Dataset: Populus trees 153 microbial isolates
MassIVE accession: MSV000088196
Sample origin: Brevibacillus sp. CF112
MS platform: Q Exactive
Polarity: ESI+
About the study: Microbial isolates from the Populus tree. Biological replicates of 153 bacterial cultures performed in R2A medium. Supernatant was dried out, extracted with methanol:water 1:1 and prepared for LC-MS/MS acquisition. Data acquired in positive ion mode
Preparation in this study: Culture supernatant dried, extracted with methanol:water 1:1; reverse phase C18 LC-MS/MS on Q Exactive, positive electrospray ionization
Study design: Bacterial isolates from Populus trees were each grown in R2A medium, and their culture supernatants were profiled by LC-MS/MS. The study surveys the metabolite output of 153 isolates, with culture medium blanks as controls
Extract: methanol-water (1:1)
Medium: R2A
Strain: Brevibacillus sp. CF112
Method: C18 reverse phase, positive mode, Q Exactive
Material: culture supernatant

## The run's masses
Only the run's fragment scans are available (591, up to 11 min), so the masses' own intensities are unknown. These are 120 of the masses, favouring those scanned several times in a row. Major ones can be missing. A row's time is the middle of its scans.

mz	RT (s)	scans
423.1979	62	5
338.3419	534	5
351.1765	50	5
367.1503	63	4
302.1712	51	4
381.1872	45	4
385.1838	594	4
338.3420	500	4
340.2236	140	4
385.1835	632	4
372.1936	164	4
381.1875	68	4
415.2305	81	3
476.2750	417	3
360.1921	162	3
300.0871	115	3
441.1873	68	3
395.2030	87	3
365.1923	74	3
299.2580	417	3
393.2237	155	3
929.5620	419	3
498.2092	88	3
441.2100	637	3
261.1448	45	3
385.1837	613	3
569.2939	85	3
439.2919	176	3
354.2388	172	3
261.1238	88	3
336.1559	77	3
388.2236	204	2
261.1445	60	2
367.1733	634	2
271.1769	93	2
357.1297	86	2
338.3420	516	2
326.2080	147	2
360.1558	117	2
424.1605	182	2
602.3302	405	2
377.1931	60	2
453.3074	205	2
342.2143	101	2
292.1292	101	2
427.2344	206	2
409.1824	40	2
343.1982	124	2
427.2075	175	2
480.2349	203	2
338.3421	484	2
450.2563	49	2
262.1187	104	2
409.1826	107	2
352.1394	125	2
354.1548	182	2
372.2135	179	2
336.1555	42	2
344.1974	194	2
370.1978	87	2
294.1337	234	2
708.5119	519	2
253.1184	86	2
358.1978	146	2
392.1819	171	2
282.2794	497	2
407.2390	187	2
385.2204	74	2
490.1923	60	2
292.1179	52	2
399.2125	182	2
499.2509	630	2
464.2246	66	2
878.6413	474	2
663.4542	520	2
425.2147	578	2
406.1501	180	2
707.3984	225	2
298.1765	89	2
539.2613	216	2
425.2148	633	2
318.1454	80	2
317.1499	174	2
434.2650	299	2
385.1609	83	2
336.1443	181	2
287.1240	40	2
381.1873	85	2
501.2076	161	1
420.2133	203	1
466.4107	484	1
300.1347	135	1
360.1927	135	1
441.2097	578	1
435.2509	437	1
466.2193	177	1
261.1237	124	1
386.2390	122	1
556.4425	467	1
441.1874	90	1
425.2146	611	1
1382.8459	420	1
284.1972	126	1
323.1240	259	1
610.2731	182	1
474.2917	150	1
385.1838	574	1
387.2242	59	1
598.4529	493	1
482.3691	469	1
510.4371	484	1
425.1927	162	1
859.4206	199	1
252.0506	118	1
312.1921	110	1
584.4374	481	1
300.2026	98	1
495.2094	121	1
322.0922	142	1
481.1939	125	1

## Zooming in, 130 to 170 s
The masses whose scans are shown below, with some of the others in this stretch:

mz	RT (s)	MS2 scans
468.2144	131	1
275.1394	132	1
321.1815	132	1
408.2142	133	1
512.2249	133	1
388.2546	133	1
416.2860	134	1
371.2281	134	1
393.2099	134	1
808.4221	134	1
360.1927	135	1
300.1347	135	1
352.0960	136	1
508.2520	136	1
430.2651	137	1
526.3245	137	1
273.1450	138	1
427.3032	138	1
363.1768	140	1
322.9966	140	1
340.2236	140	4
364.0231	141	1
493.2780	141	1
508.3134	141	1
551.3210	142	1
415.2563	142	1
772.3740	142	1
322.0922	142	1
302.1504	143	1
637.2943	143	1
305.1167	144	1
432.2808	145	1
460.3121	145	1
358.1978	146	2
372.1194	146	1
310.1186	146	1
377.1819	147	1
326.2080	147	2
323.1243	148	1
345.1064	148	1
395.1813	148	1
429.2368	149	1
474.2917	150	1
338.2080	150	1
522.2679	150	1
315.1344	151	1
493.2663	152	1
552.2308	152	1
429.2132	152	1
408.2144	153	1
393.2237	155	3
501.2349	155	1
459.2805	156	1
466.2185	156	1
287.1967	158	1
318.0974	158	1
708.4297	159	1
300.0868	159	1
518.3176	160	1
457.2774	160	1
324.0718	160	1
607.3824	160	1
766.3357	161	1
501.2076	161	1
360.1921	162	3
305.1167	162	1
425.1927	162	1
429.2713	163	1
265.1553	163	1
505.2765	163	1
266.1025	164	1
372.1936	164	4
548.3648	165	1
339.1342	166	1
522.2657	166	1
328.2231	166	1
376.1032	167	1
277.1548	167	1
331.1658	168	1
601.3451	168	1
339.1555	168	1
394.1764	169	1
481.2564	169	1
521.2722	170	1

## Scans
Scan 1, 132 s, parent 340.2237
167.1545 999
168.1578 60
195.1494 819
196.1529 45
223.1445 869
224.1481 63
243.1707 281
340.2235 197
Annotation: Ion formula probably C17H30N3O4+. (p = 0.78).
Peak assignments: 167.1545 C10H19N2+; 195.1494 C11H19N2O+; 223.1445 C12H19N2O2+; 243.1707 C12H23N2O3+ (loss of C5H7NO); 340.2235 C17H30N3O4+ (precursor)

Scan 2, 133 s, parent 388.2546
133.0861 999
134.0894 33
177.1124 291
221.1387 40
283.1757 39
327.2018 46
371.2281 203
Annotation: [M+NH4]+ of C16H34O9: Octaethylene glycol, OCCOCCOCCOCCOCCOCCOCCOCCO. (p = 0.92). Class: Organooxygen compounds.
Peak assignments: 133.0861 C6H13O3+ from *CCOCCOCCO; 177.1124 C8H17O4+ from *CCOCCOCCOCCO; 327.2018 C14H31O8+ from *OCCOCCOCCOCCOCCOCCOCCO; 371.2281 C16H35O9+ (loss of NH3)
Chance of each structure for C16H34O9 [M+NH4]+: Octaethylene glycol, OCCOCCOCCOCCOCCOCCOCCOCCO: 0.92; other: 0.08

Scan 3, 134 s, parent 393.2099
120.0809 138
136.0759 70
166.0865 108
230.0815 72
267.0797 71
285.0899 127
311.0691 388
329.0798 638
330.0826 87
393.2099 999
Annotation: Appears at about the same time as scan 2, and together they fit one molecule, C16H34O9, as [M+NH4]+ there and [M+Na]+ here. From this scan alone: Fragments with one fitting formula: 136.0759 C8H10NO+.

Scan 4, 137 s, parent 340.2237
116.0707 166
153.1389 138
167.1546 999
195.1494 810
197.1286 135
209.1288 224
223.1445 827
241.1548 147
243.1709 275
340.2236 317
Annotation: Ion formula probably C17H30N3O4+. (p = 0.78).
Peak assignments: 116.0707 C5H10NO2+; 153.1389 C9H17N2+; 167.1546 C10H19N2+; 195.1494 C11H19N2O+; 197.1286 C10H17N2O2+; 209.1288 C11H17N2O2+; 223.1445 C12H19N2O2+; 241.1548 C12H21N2O3+ (loss of C5H9NO); 243.1709 C12H23N2O3+ (loss of C5H7NO); 340.2236 C17H30N3O4+ (precursor)

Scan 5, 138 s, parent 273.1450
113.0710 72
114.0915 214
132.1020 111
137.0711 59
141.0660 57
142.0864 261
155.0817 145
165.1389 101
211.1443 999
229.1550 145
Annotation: C12H21N2O5+; most likely C12H20N2O5 as [M+H]+. No structure assigned. (p = 0.74). Class: Carboxylic acids and derivatives.
Peak assignments: 113.0710 C5H9N2O+; 114.0915 C6H12NO+; 132.1020 C6H14NO2+; 137.0711 C7H9N2O+; 141.0660 C6H9N2O2+; 142.0864 C7H12NO2+; 155.0817 C7H11N2O2+; 165.1389 C10H17N2+; 211.1443 C11H19N2O2+ (loss of CH2O3); 229.1550 C11H21N2O3+ (loss of CO2)

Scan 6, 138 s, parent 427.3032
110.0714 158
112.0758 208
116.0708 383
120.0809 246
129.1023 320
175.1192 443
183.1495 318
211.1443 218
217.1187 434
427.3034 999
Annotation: Candidate ion formulas, none certain: C20H39N6O4+ 0.15. Fragments with one fitting formula: 129.1023 C6H13N2O+, 116.0708 C5H10NO2+, 112.0758 C6H10NO+, 110.0714 C5H8N3+. Possible markers: 110.0714 (histidine immonium).

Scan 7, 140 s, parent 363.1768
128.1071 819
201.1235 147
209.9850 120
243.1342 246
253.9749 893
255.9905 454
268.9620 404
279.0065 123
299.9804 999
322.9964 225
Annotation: Ion formula C15H27N2O8+; adduct and structure open. This scan alone may not settle the call. Much of the strong signal is not assigned to this ion.

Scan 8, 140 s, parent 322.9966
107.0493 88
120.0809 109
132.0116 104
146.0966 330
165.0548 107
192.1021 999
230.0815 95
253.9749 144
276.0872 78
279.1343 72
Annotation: Fragments with one fitting formula: 107.0493 C7H7O+.

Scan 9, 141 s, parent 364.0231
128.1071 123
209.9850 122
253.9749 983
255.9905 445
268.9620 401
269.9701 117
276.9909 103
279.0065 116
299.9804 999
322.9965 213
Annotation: Likely iron adduct ion: FeC15H16O7+. (p = 0.68)

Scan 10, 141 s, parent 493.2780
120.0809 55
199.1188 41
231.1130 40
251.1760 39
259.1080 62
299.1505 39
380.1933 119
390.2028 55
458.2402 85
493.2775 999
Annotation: C23H37N6O6+; most likely C23H36N6O6 as [M+H]+. No structure assigned. (p = 0.88).
Peak assignments: 199.1188 C8H15N4O2+; 231.1130 C13H15N2O2+; 251.1760 C14H23N2O2+; 259.1080 C14H15N2O3+; 299.1505 C16H19N4O2+; 380.1933 C17H26N5O5+; 390.2028 C20H28N3O5+; 458.2402 C23H32N5O5+ (loss of H2O + NH3); 493.2775 C23H37N6O6+ (precursor)

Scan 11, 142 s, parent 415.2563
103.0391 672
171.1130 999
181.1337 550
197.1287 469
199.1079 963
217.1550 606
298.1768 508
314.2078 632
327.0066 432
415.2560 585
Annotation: C19H35N4O6+; most likely C19H34N4O6 as [M+H]+. No structure assigned. This scan alone may not settle the call. (p = 0.78).
Peak assignments: 103.0391 C4H7O3+; 171.1130 C8H15N2O2+; 181.1337 C10H17N2O+; 197.1287 C10H17N2O2+; 199.1079 C9H15N2O3+; 217.1550 C10H21N2O3+; 298.1768 C14H24N3O4+; 314.2078 C15H28N3O4+; 415.2560 C19H35N4O6+ (precursor)

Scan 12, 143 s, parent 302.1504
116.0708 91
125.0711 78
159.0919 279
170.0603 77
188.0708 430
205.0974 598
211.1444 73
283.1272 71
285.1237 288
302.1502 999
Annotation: Tentatively prolyltryptophan, O=C(O)C(Cc1c[nH]c2ccccc12)NC(=O)C1CCCN1 or a related isomer (C16H19N3O3, [M+H]+). (p = 0.51). Class: Carboxylic acids and derivatives.
Peak assignments: 116.0708 C5H10NO2+; 125.0711 C6H9N2O+; 159.0919 C10H11N2+; 170.0603 C11H8NO+; 188.0708 C11H10NO2+; 205.0974 C11H13N2O2+ (loss of C5H7NO); 285.1237 C16H17N2O3+ (loss of NH3); 302.1502 C16H20N3O3+ (precursor)
Chance of each structure for C16H19N3O3 [M+H]+: prolyltryptophan, O=C(O)C(Cc1c[nH]c2ccccc12)NC(=O)C1CCCN1: 0.35; other: 0.65

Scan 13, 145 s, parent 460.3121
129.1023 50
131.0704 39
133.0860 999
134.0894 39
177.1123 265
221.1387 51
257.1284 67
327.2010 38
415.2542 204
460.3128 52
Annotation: Ion formula probably C20H46NO10+. (p = 0.73). Class: Organooxygen compounds. This scan alone may not settle the call.
Peak assignments: 133.0860 C6H13O3+; 177.1123 C8H17O4+; 221.1387 C10H21O5+; 415.2542 C18H39O10+ (loss of C2H7N); 460.3128 C20H46NO10+ (precursor)

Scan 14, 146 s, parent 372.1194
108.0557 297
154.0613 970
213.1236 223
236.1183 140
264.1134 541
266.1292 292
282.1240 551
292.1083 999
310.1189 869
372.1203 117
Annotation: C18H18N3O6+; most likely C18H17N3O6 as [M+H]+. No structure assigned. (p = 0.75).
Peak assignments: 108.0557 C5H6N3+; 154.0613 C6H8N3O2+; 236.1183 C15H14N3+; 264.1134 C16H14N3O+; 266.1292 C16H16N3O+; 282.1240 C16H16N3O2+ (loss of C2H2O4); 292.1083 C17H14N3O2+ (loss of CH4O4); 310.1189 C17H16N3O3+ (loss of CH2O3); 372.1203 C18H18N3O6+ (precursor)

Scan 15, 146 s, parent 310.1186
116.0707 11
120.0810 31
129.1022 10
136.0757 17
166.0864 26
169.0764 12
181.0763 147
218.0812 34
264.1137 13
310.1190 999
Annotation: Ion formula probably C17H16N3O3+. (p = 0.77).
Peak assignments: 116.0707 C5H10NO2+; 136.0757 C8H10NO+; 166.0864 C9H12NO2+; 169.0764 C11H9N2+; 181.0763 C12H9N2+; 218.0812 C12H12NO3+ (loss of C5H4N2); 264.1137 C16H14N3O+ (loss of CH2O2); 310.1190 C17H16N3O3+ (precursor)

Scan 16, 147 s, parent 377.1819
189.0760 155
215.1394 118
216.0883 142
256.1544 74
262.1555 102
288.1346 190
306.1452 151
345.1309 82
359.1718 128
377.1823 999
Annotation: C18H25N4O5+; most likely C18H24N4O5 as [M+H]+. No structure assigned. (p = 0.80).
Peak assignments: 189.0760 C8H13O5+; 215.1394 C10H19N2O3+; 256.1544 C13H22NO4+; 262.1555 C14H20N3O2+; 288.1346 C15H18N3O3+ (loss of C3H7NO2); 306.1452 C15H20N3O4+ (loss of C3H5NO); 345.1309 C17H19N3O5+•; 359.1718 C18H23N4O4+ (loss of H2O); 377.1823 C18H25N4O5+ (precursor)
Chance of each structure for C18H24N4O5 [M+H]+: CCNC(=O)OC1CCN(c2n[nH]c(=O)c3cc(OC)c(OC)cc23)CC1: 0.10; CCNC(=O)OC1CCN(c2nncc3cc(OC)c(OC)cc23)CC1O (in silico): 0.03; other: 0.87

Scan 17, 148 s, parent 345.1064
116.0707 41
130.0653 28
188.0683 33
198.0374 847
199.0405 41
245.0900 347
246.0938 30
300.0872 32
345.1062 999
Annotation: C15H18N2NaO6+; most likely C15H18N2O6 as [M+Na]+. No structure assigned. (p = 0.93). Class: Carboxylic acids and derivatives. This ion alone may not settle the call.
Peak assignments: 116.0707 C5H10NO2+; 198.0374 C6H9NNaO5+; 245.0900 C11H14N2NaO3+; 345.1062 C15H18N2NaO6+ (precursor)

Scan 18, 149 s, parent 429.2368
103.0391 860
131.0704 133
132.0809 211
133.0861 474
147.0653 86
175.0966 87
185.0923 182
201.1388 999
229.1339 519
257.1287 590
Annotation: Candidate ion formulas, none certain: C24H33N2O5+ 0.09. Fragments with one fitting formula: 147.0653 C6H11O4+, 133.0861 C6H13O3+, 132.0809 C9H10N+, 131.0704 C6H11O3+, 103.0391 C4H7O3+. Possible markers: 133.0861 (polyethylene glycol unit).

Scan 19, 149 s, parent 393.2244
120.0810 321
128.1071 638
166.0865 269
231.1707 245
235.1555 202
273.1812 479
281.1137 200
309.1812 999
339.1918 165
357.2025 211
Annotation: Candidate ion formulas, none certain: C17H33N2O8+ 0.12. Losses from the precursor: 2 H2O to 357.2025, 3 H2O to 339.1918, C6H10O5 to 231.1707. Fragments with one fitting formula: 128.1071 C7H14NO+.

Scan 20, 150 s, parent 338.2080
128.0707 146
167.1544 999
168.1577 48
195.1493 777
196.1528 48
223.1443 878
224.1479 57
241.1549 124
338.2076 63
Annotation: C17H28N3O4+; most likely C17H27N3O4 as [M+H]+. No structure assigned. (p = 0.89). Class: Carboxylic acids and derivatives.
Peak assignments: 128.0707 C6H10NO2+; 167.1544 C10H19N2+; 195.1493 C11H19N2O+; 223.1443 C12H19N2O2+; 241.1549 C12H21N2O3+ (loss of C5H7NO); 338.2076 C17H28N3O4+ (precursor)

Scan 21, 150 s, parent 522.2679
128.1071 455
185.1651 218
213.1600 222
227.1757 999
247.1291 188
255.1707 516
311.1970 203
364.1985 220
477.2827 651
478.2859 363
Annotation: Fragments with one fitting formula: 128.1071 C7H14NO+.

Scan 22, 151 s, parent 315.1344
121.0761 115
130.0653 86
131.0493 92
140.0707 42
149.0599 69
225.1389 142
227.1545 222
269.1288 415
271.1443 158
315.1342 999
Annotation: C17H19N2O4+; most likely C17H18N2O4 as [M+H]+. No structure assigned. (p = 0.85).
Peak assignments: 121.0761 C7H9N2+; 130.0653 C9H8N+; 131.0493 C9H7O+; 140.0707 C7H10NO2+; 149.0599 C9H9O2+; 225.1389 C15H17N2+ (loss of C2H2O4); 227.1545 C15H19N2+ (loss of C2O4); 269.1288 C16H17N2O2+ (loss of CH2O2); 271.1443 C16H19N2O2+ (loss of CO2); 315.1342 C17H19N2O4+ (precursor)

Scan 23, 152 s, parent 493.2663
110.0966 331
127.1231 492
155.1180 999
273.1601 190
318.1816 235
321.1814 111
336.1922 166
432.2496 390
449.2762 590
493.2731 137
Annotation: Candidate ion formulas, none certain: C24H37N4O7+ 0.28. Losses from the precursor: CO2 to 449.2762. Fragments with one fitting formula: 155.1180 C8H15N2O+, 127.1231 C7H15N2+, 110.0966 C7H12N+.

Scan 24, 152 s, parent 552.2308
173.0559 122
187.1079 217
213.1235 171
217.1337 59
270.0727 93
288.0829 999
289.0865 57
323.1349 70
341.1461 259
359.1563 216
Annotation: C24H34N5O10+; most likely C24H33N5O10 as [M+H]+. No structure assigned. (p = 0.95).
Peak assignments: 173.0559 C6H9N2O4+; 187.1079 C8H15N2O3+; 213.1235 C10H17N2O3+; 217.1337 C13H17N2O+; 270.0727 C10H12N3O6+; 288.0829 C10H14N3O7+; 341.1461 C14H21N4O6+; 359.1563 C14H23N4O7+

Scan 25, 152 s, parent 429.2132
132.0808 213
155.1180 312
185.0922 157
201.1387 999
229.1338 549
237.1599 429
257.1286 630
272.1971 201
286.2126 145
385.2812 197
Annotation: C22H29N4O5+; most likely C22H28N4O5 as [M+H]+. No structure assigned. (p = 0.89). Class: Carboxylic acids and derivatives.
Peak assignments: 132.0808 C9H10N+; 155.1180 C8H15N2O+; 185.0922 C8H13N2O3+; 201.1387 C13H17N2+; 229.1338 C14H17N2O+; 237.1599 C13H21N2O2+; 257.1286 C15H17N2O2+

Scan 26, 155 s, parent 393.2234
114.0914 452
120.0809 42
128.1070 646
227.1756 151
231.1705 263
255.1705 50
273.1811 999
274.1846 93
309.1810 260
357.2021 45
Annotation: Ion formula probably C17H33N2O8+. (p = 0.55).
Peak assignments: 114.0914 C6H12NO+; 128.1070 C7H14NO+; 227.1756 C12H23N2O2+; 231.1705 C11H23N2O3+; 255.1705 C13H23N2O3+; 273.1811 C13H25N2O4+; 309.1810 C16H25N2O4+; 357.2021 C17H29N2O6+ (loss of 2 H2O)

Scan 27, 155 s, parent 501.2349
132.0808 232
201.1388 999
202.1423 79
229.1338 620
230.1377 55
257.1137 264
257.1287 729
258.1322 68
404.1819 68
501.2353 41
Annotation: Ion formula probably C25H33N4O7+. (p = 0.59).
Peak assignments: 132.0808 C9H10N+; 201.1388 C13H17N2+; 229.1338 C14H17N2O+; 257.1137 C11H17N2O5+; 257.1287 C15H17N2O2+; 404.1819 C20H26N3O6+ (loss of C5H7NO); 501.2353 C25H33N4O7+ (precursor)

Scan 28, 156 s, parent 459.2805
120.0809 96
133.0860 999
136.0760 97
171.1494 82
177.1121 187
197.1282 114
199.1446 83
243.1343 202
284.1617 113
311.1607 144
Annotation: [M+H]+ of C20H42O11, probably decaethylene glycol, OCCOCCOCCOCCOCCOCCOCCOCCOCCOCCO. This scan alone may not settle the call. (p = 0.79).
Peak assignments: 133.0860 C6H13O3+ from *CCOCCOCCO; 177.1121 C8H17O4+ from *CCOCCOCCOCCO
Chance of each structure for C20H42O11 [M+H]+: decaethylene glycol, OCCOCCOCCOCCOCCOCCOCCOCCOCCOCCO: 0.79; other: 0.21

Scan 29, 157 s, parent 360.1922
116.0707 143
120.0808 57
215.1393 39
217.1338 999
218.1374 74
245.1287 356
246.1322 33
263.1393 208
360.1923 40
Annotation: [M+H]+ of C19H25N3O4; probably Pro-Phe-Pro, O=C(NC(Cc1ccccc1)C(=O)N1CCCC1C(=O)O)C1CCCN1 or a near isomer. (p = 0.73). Class: Polypeptides.
Peak assignments: 116.0707 C5H10NO2+; 217.1338 C13H17N2O+; 245.1287 C14H17N2O2+; 263.1393 C14H19N2O3+ (loss of C5H7NO); 360.1923 C19H26N3O4+ (precursor)

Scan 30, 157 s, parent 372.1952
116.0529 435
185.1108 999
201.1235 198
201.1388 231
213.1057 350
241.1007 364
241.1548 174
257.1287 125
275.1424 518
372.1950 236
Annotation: C17H30N3O4S+; most likely C17H29N3O4S as [M+H]+. No structure assigned. This scan alone may not settle the call. (p = 0.76).
Peak assignments: 116.0529 C5H10NS+; 185.1108 C9H17N2S+; 201.1235 C9H17N2O3+; 201.1388 C13H17N2+; 213.1057 C10H17N2OS+; 241.1007 C11H17N2O2S+; 241.1548 C12H21N2O3+; 257.1287 C15H17N2O2+; 275.1424 C12H23N2O3S+ (loss of C5H7NO); 372.1950 C17H30N3O4S+ (precursor)

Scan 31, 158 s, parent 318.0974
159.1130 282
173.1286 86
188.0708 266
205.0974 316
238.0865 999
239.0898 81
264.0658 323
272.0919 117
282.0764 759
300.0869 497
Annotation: C16H16NO6+; most likely C16H15NO6 as [M+H]+. No structure assigned. (p = 0.92).
Peak assignments: 188.0708 C11H10NO2+; 238.0865 C15H12NO2+ (loss of CH4O4); 264.0658 C16H10NO3+ (loss of 3 H2O); 272.0919 C15H14NO4+ (loss of CH2O2); 282.0764 C16H12NO4+ (loss of 2 H2O); 300.0869 C16H14NO5+ (loss of H2O)

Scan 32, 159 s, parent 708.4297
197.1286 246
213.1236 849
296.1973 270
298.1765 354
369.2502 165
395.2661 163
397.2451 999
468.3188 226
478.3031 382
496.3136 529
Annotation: [M+H]+ of C34H57N7O9; probably CC(C)C(NC(=O)C(NC(=O)C1CCCN1C(=O)C(N)C(C)O)C(C)C)C(=O)NC(C(=O)N1CCCC1C(=O)N1CCCC1C(=O)O)C(C)C or a near isomer. (p = 0.80). Class: Polypeptides.
Peak assignments: 197.1286 C10H17N2O2+; 213.1236 C10H17N2O3+; 296.1973 C15H26N3O3+; 298.1765 C14H24N3O4+; 369.2502 C18H33N4O4+; 395.2661 C20H35N4O4+; 496.3136 C24H42N5O6+

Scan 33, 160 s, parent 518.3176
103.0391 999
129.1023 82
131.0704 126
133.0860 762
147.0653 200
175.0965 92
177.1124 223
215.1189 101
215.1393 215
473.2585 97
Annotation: C22H48NO12+; most likely C22H44O12 as [M+NH4]+. No structure assigned. (p = 0.96).
Peak assignments: 103.0391 C4H7O3+; 131.0704 C6H11O3+; 133.0860 C6H13O3+; 147.0653 C6H11O4+; 175.0965 C8H15O4+; 177.1124 C8H17O4+; 473.2585 C20H41O12+ (loss of C2H7N)
Chance of each structure for C22H44O12 [M+NH4]+: CCOC(=O)COCCOCCOCCOCCOCCOCCOCCOCCOCCO (in silico): 0.12; other: 0.88

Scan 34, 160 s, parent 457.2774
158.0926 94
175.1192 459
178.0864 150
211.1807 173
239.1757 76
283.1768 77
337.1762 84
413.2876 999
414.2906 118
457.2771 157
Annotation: Candidate ion formulas, none certain: C20H37N6O6+ 0.25. Losses from the precursor: CO2 to 413.2876. Fragments with one fitting formula: 158.0926 C6H12N3O2+.

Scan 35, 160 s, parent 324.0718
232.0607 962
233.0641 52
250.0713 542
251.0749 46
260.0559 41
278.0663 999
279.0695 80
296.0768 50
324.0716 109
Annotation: C14H14NO8+; most likely C14H13NO8 as [M+H]+. No structure assigned. (p = 0.73). Class: Carboxylic acids and derivatives.
Peak assignments: 232.0607 C12H10NO4+ (loss of C2H4O4); 250.0713 C12H12NO5+ (loss of C2H2O3); 260.0559 C13H10NO5+ (loss of CH2O2 + H2O); 278.0663 C13H12NO6+ (loss of CH2O2); 296.0768 C13H14NO7+ (loss of CO); 324.0716 C14H14NO8+ (precursor)

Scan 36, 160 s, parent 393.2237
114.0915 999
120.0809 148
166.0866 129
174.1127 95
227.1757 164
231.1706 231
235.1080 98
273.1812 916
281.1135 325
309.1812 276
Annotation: Ion formula probably C17H33N2O8+. This scan alone may not settle the call. (p = 0.71).
Peak assignments: 114.0915 C6H12NO+; 166.0866 C9H12NO2+; 174.1127 C8H16NO3+; 227.1757 C12H23N2O2+; 231.1706 C11H23N2O3+; 273.1812 C13H25N2O4+; 309.1812 C16H25N2O4+

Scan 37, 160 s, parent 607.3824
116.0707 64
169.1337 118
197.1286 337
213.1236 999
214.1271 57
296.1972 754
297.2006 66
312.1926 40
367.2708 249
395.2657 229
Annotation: Tentatively CC(C)C(NC(=O)C1CCCN1)C(=O)NC(C(=O)NC(C(=O)N1CCCC1C(=O)N1CCCC1C(=O)O)C(C)C)C(C)C or a related isomer (C30H50N6O7, [M+H]+). (p = 0.65). Class: Polypeptides.
Peak assignments: 116.0707 C5H10NO2+; 169.1337 C9H17N2O+; 197.1286 C10H17N2O2+; 213.1236 C10H17N2O3+; 296.1972 C15H26N3O3+; 395.2657 C20H35N4O4+

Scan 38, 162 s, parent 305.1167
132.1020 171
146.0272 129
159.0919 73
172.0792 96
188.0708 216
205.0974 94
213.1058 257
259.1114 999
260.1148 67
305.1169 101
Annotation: C12H21N2O5S+; most likely C12H20N2O5S as [M+H]+. No structure assigned. (p = 0.93). Class: Carboxylic acids and derivatives.
Peak assignments: 132.1020 C6H14NO2+; 146.0272 C5H8NO2S+; 159.0919 C10H11N2+; 172.0792 C8H14NOS+; 188.0708 C11H10NO2+; 205.0974 C11H13N2O2+; 213.1058 C10H17N2OS+ (loss of C2H4O4); 259.1114 C11H19N2O3S+ (loss of CH2O2); 305.1169 C12H21N2O5S+ (precursor)

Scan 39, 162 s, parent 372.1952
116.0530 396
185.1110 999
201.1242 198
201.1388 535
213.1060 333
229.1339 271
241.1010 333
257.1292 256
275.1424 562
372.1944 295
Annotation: Ion formula probably C17H30N3O4S+. This scan alone may not settle the call. (p = 0.73).
Peak assignments: 116.0530 C5H10NS+; 185.1110 C9H17N2S+; 201.1242 C9H17N2O3+; 201.1388 C13H17N2+; 213.1060 C10H17N2OS+; 229.1339 C14H17N2O+; 241.1010 C11H17N2O2S+; 257.1292 C15H17N2O2+; 275.1424 C12H23N2O3S+ (loss of C5H7NO); 372.1944 C17H30N3O4S+ (precursor)

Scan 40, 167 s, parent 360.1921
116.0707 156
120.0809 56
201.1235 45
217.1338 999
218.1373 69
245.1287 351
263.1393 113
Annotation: [M+H]+ of C19H25N3O4; probably Pro-Phe-Pro, O=C(NC(Cc1ccccc1)C(=O)N1CCCC1C(=O)O)C1CCCN1 or a near isomer. (p = 0.73). Class: Polypeptides.
Peak assignments: 116.0707 C5H10NO2+; 201.1235 C9H17N2O3+; 217.1338 C13H17N2O+; 245.1287 C14H17N2O2+; 263.1393 C14H19N2O3+ (loss of C5H7NO)

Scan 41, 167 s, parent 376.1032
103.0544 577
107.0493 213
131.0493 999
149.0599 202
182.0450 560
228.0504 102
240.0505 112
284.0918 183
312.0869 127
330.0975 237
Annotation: Ion formula C18H18NO8+; adduct and structure open. (p = 0.99). Class: Carboxylic acids and derivatives.
Peak assignments: 103.0544 C8H7+; 107.0493 C7H7O+; 131.0493 C9H7O+; 149.0599 C9H9O2+; 182.0450 C8H8NO4+; 228.0504 C9H10NO6+; 240.0505 C10H10NO6+; 284.0918 C16H14NO4+ (loss of C2H4O4); 312.0869 C17H14NO5+ (loss of CH2O2 + H2O); 330.0975 C17H16NO6+ (loss of CH2O2)

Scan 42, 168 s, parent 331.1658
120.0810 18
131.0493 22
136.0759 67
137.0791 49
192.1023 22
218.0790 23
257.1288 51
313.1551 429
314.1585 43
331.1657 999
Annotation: Best formula C18H22N2O4 as [M+H]+; not identified further.
Peak assignments: 131.0493 C9H7O+; 136.0759 C8H10NO+; 192.1023 C11H14NO2+; 257.1288 C15H17N2O2+ (loss of C3H6O2); 313.1551 C18H21N2O3+ (loss of H2O); 331.1657 C18H23N2O4+ (precursor)

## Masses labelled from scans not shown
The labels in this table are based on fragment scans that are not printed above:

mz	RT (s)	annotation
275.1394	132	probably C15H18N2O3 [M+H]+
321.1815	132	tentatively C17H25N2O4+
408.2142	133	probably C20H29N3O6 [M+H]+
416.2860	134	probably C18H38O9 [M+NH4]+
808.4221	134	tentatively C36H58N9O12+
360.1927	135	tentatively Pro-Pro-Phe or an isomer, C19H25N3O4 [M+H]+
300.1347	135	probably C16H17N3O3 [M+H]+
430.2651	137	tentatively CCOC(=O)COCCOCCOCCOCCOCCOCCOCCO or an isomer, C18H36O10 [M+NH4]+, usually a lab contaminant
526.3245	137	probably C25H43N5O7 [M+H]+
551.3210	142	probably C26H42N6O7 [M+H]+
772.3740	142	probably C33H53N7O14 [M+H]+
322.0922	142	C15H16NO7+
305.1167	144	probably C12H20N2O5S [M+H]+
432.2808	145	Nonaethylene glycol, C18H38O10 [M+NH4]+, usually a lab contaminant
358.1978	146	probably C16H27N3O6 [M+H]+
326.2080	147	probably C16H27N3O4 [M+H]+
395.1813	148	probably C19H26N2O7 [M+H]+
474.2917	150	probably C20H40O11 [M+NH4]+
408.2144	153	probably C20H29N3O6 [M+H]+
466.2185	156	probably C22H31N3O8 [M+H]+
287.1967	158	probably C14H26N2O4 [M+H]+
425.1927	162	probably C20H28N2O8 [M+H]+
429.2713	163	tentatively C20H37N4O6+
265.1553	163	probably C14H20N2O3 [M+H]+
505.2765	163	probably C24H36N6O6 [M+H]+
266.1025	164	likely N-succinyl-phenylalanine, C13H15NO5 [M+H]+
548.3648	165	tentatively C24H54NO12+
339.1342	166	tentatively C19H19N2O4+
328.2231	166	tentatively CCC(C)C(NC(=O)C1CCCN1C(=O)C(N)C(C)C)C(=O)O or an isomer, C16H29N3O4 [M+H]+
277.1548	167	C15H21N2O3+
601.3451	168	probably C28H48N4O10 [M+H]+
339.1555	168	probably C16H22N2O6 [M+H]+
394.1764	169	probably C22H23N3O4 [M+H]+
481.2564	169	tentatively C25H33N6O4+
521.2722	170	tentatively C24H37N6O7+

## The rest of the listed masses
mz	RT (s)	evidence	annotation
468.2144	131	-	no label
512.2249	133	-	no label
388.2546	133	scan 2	Octaethylene glycol, C16H34O9 [M+NH4]+, usually a lab contaminant
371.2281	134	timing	probably [M+H]+ of the molecule that gives 388.2546 (Octaethylene glycol), usually a lab contaminant
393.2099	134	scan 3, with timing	probably [M+Na]+ of the molecule that gives 388.2546 (Octaethylene glycol), usually a lab contaminant
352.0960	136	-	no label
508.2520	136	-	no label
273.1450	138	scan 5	probably C12H20N2O5 [M+H]+
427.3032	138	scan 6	no label
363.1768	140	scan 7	probably C15H27N2O8+ (the spectrum may be mixed)
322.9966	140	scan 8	no label
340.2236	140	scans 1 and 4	tentatively C17H30N3O4+
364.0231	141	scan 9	probably an iron adduct ion
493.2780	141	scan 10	probably C23H36N6O6 [M+H]+
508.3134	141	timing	probably [M+H-H2O]+ of the molecule that gives 526.3245 (C25H43N5O7)
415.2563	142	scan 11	probably C19H34N4O6 [M+H]+
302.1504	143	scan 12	tentatively prolyltryptophan or an isomer, C16H19N3O3 [M+H]+
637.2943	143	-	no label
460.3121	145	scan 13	tentatively C20H46NO10+
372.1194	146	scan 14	probably C18H17N3O6 [M+H]+
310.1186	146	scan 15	tentatively C17H16N3O3+
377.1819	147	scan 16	probably C18H24N4O5 [M+H]+
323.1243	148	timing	probably [M+H]+ of the molecule that gives 345.1064 (C15H18N2O6)
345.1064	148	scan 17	probably C15H18N2O6 [M+Na]+
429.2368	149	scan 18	no label
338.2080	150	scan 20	probably C17H27N3O4 [M+H]+
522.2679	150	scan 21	no label
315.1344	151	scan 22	probably C17H18N2O4 [M+H]+
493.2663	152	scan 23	no label
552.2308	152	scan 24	probably C24H33N5O10 [M+H]+
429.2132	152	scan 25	probably C22H28N4O5 [M+H]+
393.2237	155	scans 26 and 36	tentatively C17H33N2O8+
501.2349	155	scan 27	tentatively C25H33N4O7+
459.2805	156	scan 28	likely decaethylene glycol, C20H42O11 [M+H]+, usually a lab contaminant
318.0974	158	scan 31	probably C16H15NO6 [M+H]+
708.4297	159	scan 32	likely CC(C)C(NC(=O)C(NC(=O)C1CCCN1C(=O)C(N)C(C)O)C(C)C)C(=O)NC(C(=O)N1CCCC1C(=O)N1CCCC1C(=O)O)C(C)C or an isomer, C34H57N7O9 [M+H]+
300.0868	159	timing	probably [M+H-H2O]+ of the molecule that gives 318.0974 (C16H15NO6)
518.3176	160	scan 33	probably C22H44O12 [M+NH4]+
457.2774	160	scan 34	no label
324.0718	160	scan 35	probably C14H13NO8 [M+H]+
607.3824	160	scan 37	tentatively CC(C)C(NC(=O)C1CCCN1)C(=O)NC(C(=O)NC(C(=O)N1CCCC1C(=O)N1CCCC1C(=O)O)C(C)C)C(C)C or an isomer, C30H50N6O7 [M+H]+
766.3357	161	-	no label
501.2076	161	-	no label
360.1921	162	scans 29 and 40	likely Pro-Phe-Pro or an isomer, C19H25N3O4 [M+H]+
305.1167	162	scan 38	probably C12H20N2O5S [M+H]+
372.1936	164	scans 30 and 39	probably C17H29N3O4S [M+H]+
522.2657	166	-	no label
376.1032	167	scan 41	C18H18NO8+
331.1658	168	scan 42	probably C18H22N2O4 [M+H]+

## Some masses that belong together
- At 133 s, 3 masses probably come from one molecule, Octaethylene glycol (C16H34O9), usually a lab contaminant: 388.2546 [M+NH4]+, 371.2281 [M+H]+ and 393.2099 [M+Na]+.
- At 137 s, 2 masses probably come from one molecule, C25H43N5O7: 526.3245 [M+H]+ and 508.3134 [M+H-H2O]+.
- At 148 s, 2 masses probably come from one molecule, C15H18N2O6: 345.1064 [M+Na]+ and 323.1243 [M+H]+.
- At 158 s, 2 masses probably come from one molecule, C16H15NO6: 318.0974 [M+H]+ and 300.0868 [M+H-H2O]+.